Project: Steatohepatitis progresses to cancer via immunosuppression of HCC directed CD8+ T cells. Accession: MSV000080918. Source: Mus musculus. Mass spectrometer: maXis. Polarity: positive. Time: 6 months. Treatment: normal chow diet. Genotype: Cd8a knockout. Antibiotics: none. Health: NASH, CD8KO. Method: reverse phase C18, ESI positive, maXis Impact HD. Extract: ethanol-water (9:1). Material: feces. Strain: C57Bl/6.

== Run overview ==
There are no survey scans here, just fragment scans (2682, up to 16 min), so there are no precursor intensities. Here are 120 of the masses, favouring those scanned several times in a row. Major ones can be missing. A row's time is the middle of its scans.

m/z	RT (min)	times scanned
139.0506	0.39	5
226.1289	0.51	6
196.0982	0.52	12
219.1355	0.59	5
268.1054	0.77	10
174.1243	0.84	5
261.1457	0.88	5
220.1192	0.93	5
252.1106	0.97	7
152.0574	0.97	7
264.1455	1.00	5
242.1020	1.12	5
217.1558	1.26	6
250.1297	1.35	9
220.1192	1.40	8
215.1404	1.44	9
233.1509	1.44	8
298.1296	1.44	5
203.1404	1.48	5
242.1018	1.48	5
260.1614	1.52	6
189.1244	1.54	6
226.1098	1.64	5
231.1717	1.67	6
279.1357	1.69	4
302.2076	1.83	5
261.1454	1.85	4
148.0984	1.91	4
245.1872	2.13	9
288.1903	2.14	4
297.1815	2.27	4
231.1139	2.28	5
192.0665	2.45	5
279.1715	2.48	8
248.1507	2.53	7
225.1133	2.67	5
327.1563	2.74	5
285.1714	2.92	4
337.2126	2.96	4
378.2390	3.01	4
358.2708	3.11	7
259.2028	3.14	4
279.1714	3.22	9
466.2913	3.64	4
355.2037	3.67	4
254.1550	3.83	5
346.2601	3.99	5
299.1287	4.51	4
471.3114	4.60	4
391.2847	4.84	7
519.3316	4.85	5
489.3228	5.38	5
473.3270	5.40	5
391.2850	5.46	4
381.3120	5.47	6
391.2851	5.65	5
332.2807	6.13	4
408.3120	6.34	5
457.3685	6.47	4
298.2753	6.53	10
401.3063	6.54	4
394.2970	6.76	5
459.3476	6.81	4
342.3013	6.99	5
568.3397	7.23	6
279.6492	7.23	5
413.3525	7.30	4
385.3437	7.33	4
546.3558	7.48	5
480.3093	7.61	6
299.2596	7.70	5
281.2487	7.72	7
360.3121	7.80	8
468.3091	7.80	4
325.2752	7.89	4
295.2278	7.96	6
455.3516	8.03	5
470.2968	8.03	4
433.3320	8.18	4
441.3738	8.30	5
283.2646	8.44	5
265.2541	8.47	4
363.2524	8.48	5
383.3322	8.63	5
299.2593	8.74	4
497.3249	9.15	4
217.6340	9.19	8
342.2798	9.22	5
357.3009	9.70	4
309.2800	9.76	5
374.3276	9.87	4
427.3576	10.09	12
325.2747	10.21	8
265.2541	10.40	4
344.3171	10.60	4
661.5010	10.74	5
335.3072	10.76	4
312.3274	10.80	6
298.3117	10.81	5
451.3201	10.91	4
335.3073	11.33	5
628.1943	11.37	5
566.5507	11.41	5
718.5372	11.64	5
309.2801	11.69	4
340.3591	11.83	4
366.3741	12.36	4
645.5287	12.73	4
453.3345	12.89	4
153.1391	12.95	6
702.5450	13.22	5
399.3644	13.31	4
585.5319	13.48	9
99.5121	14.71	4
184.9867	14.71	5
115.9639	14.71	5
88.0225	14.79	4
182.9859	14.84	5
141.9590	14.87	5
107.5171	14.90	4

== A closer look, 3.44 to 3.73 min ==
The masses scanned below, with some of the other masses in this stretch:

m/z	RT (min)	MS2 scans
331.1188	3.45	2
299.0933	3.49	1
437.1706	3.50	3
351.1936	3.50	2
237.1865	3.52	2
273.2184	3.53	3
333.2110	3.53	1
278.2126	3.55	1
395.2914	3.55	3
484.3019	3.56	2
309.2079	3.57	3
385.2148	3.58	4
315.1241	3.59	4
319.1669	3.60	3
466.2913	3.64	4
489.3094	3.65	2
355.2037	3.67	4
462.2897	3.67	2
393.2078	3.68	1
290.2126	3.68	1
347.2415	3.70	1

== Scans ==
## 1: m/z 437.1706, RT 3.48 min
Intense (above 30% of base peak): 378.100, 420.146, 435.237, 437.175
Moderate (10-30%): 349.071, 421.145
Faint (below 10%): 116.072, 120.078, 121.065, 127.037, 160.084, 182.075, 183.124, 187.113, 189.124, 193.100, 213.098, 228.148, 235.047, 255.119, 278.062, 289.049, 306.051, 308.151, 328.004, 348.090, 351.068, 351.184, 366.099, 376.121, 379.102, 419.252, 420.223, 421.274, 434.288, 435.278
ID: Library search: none. No confident formula. Neutral losses: NH3 to 420.146, C3H9N to 378.100. Low-mass fragments fit 116.072 C5H10NO2+.

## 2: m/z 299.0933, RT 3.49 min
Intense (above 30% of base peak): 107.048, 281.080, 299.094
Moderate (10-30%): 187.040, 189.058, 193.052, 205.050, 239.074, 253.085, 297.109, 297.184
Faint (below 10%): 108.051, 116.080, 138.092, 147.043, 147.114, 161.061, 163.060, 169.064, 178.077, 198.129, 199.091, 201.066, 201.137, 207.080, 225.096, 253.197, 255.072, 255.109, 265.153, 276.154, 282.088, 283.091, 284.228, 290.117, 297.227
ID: The ion is C17H15O5+.
Peaks: 299.094 = C17H15O5+ (precursor); 281.080 = C17H13O4+ (loss of H2O); 253.085 = C16H13O3+ (loss of CH2O2); 207.080 = C15H11O+ (loss of C2H4O4); 205.050 = C11H9O4+ (loss of C6H6O); 187.040 = C11H7O3+ (loss of C6H8O2); 169.064 = C12H9O+ (loss of C5H6O4); 161.061 = C10H9O2+ (loss of C7H6O3); 107.048 = C7H7O+ (loss of C10H8O4)
Structure candidates for C17H14O5 [M+H]+, most likely first: O=C1C=C(c2ccc(O)cc2O)C(Cc2ccc(O)cc2)O1: 0.44; O=C1OCC(Cc2cc(O)cc(O)c2)=C1c1ccc(O)cc1: 0.03; other: 0.53

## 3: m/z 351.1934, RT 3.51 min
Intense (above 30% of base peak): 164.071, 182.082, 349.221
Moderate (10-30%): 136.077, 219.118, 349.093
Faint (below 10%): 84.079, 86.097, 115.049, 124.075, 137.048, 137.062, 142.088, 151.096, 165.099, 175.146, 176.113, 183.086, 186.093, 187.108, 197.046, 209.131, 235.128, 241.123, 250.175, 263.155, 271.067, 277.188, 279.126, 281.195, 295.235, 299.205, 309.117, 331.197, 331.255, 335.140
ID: Ion C18H27N2O5+, likely [M+H]+ of C18H26N2O5; structure open. This scan alone may not settle the call.
Peaks: 241.123 = C16H17O2+; 235.128 = C9H19N2O5+ (loss of C9H8); 219.118 = C17H15+; 197.046 = C9H9O5+ (loss of C9H18N2); 187.108 = C8H15N2O3+ (loss of C10H12O2); 186.093 = C12H12NO+ (loss of C6H15NO4); 182.082 = C9H12NO3+ (loss of C9H15NO2); 164.071 = C9H10NO2+ (loss of C9H17NO3); 151.096 = C6H15O4+; 86.097 = C5H12N+

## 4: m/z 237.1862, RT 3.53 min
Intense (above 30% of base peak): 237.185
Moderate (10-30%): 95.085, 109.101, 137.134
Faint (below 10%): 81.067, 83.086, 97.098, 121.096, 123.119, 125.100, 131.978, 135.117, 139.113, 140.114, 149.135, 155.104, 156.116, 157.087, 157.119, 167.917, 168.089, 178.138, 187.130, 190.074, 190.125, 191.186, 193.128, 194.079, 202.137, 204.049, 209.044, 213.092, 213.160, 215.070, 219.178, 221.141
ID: The ion is C15H25O2+.

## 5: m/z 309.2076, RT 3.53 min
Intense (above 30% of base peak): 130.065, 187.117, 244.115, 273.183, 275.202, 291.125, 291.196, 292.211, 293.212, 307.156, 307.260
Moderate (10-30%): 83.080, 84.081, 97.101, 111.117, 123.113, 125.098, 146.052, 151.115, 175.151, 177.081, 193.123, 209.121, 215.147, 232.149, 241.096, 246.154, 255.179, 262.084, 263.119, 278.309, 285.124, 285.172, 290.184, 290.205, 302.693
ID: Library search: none. No confident formula. Neutral losses: H2O to 291.196. Low-mass fragments fit 111.117 C8H15+, 97.101 C7H13+, 84.081 C5H10N+.

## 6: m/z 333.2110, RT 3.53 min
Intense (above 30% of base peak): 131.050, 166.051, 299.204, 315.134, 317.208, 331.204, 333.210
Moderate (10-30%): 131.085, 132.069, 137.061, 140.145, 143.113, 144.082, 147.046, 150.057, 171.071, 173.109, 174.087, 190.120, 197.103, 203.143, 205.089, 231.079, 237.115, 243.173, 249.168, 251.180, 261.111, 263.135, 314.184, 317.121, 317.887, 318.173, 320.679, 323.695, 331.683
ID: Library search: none. No confident formula. Low-mass fragments fit 144.082 C10H10N+, 140.145 C9H18N+, 131.085 C10H11+.

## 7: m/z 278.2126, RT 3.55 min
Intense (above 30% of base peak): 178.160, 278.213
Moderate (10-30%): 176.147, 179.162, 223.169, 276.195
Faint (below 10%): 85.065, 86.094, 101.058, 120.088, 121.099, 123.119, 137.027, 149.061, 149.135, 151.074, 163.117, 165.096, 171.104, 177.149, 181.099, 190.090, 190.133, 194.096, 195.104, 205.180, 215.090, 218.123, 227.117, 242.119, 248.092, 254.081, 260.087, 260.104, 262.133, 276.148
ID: Ion C17H28NO2+, likely [M+H]+ of C17H27NO2; structure open.

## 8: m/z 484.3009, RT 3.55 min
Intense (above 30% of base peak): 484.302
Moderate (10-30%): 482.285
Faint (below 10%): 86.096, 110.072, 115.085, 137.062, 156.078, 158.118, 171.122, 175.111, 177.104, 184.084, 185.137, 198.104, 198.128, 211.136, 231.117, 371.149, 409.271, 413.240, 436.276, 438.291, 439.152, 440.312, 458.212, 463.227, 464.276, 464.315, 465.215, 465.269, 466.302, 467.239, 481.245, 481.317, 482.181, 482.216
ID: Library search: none. No confident formula. Neutral losses: CO2 to 440.312. Low-mass fragments fit 86.096 C5H12N+.

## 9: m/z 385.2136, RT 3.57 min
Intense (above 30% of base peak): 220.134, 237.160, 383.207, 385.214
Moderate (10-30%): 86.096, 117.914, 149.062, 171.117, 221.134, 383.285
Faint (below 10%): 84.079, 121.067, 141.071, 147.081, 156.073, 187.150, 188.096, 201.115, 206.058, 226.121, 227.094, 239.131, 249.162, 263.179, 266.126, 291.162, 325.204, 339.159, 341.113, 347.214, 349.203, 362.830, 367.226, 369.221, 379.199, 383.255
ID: Ion formula probably C22H29N2O4+.
Peaks: 385.214 = C22H29N2O4+ (precursor); 339.159 = C21H23O4+ (loss of CH6N2); 263.179 = C20H23+ (loss of C2H6N2O4); 237.160 = C13H21N2O2+ (loss of C9H8O2); 221.134 = C17H17+ (loss of C5H12N2O4); 220.134 = C13H18NO2+ (loss of C9H11NO2); 187.150 = C14H19+ (loss of C8H10N2O4); 171.117 = C13H15+; 147.081 = C10H11O+; 141.071 = C11H9+; 86.096 = C5H12N+

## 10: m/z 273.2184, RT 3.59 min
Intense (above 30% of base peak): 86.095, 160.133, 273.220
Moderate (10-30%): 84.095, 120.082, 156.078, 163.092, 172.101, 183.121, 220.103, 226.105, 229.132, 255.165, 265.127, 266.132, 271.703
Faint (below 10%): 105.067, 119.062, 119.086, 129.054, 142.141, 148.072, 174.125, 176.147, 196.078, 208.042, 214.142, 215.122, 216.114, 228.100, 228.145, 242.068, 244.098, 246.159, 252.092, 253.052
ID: Ion formula probably C14H29N2O3+. This scan alone may not settle the call.

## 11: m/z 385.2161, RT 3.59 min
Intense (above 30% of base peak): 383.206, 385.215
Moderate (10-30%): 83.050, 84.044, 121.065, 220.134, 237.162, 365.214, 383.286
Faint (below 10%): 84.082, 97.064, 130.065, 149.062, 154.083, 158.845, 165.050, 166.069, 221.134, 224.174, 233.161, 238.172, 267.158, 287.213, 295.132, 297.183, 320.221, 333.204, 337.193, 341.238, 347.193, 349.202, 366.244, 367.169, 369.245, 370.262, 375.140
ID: Ion formula probably C22H29N2O4+. This scan alone may not settle the call.

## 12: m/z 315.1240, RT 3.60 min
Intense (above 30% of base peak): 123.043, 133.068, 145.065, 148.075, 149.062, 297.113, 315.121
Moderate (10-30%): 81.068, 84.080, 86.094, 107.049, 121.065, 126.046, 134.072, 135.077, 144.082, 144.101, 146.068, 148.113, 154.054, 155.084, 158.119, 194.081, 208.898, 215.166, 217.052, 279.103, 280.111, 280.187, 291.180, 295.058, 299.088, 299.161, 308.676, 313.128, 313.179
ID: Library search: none. No confident formula. Neutral losses: H2O to 297.113, 2 H2O to 279.103. Low-mass fragments fit 148.113 C10H14N+, 144.082 C10H10N+, 84.080 C5H10N+.

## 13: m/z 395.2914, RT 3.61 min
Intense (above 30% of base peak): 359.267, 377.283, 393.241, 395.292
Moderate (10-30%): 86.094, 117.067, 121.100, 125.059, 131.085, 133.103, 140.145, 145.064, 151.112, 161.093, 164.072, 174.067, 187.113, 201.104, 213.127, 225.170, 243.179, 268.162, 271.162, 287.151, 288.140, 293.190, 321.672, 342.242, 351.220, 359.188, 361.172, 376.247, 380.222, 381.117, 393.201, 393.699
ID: Ion formula probably C22H39N2O4+. This scan alone may not settle the call.

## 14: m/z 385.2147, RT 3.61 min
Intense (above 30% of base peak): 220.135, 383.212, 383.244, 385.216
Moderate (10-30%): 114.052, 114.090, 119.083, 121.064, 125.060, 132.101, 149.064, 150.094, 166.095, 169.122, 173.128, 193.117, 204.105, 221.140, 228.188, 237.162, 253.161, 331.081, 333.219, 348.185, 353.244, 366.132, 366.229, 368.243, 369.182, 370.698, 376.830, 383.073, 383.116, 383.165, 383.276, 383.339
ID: The ion is C22H29N2O4+. This scan alone may not settle the call.

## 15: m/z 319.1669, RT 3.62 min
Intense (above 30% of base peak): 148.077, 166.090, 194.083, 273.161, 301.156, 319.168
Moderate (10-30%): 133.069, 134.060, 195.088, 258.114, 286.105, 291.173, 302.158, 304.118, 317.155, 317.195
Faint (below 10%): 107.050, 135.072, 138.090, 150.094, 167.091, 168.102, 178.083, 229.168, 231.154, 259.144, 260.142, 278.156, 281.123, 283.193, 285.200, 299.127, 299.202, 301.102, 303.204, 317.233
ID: Ion C17H23N2O4+, likely [M+H]+ of C17H22N2O4; structure open. This scan alone may not settle the call.
Peaks: 319.168 = C17H23N2O4+ (precursor); 301.156 = C17H21N2O3+ (loss of H2O); 291.173 = C16H23N2O3+ (loss of CO); 273.161 = C16H21N2O2+ (loss of CH2O2); 259.144 = C15H19N2O2+ (loss of C2H4O2); 258.114 = C15H16NO3+ (loss of C2H7NO); 194.083 = C10H12NO3+ (loss of C7H11NO); 168.102 = C9H14NO2+ (loss of C8H9NO2); 148.077 = C9H10NO+ (loss of C8H13NO3); 134.060 = C8H8NO+ (loss of C9H15NO3); 107.050 = C7H7O+
Structure candidates for C17H22N2O4 [M+H]+, most likely first: CCc1c(Cc2[nH]c(C(=O)O)c(C)c2CC)[nH]c(C(=O)O)c1C: 0.11; other: 0.89

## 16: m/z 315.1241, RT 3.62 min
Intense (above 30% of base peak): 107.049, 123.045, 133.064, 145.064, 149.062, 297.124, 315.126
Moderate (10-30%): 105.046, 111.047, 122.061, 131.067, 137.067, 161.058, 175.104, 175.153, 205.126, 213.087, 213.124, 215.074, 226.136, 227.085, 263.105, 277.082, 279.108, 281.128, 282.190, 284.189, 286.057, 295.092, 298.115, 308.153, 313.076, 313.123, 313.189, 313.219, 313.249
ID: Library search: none. No confident formula. Low-mass fragments fit 122.061 C7H8NO+.

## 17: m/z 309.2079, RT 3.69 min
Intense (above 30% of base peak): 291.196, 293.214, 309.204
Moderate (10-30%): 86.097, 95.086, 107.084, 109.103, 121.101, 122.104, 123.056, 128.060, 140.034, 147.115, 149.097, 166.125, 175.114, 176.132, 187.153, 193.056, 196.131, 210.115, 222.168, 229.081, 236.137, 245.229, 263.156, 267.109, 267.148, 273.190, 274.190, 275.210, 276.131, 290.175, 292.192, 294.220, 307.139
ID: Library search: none. No confident formula. Neutral losses: H2O to 291.196. Low-mass fragments fit 109.103 C8H13+, 95.086 C7H11+, 86.097 C5H12N+.

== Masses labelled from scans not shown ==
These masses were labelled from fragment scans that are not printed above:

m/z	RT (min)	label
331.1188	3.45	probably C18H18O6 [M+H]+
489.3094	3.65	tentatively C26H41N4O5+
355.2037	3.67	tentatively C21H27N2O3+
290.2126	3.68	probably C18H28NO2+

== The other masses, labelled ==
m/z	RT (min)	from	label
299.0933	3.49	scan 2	C17H15O5+
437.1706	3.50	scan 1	unknown
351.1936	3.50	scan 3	probably C18H26N2O5 [M+H]+
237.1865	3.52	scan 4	probably C15H25O2+
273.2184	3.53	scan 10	tentatively C14H29N2O3+
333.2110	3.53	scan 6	unknown
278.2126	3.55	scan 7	probably C17H27NO2 [M+H]+
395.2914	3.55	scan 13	tentatively C22H39N2O4+
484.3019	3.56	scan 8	unknown
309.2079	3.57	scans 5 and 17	unknown
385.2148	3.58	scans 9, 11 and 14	tentatively C22H29N2O4+
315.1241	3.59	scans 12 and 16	unknown
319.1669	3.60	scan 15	probably C17H22N2O4 [M+H]+
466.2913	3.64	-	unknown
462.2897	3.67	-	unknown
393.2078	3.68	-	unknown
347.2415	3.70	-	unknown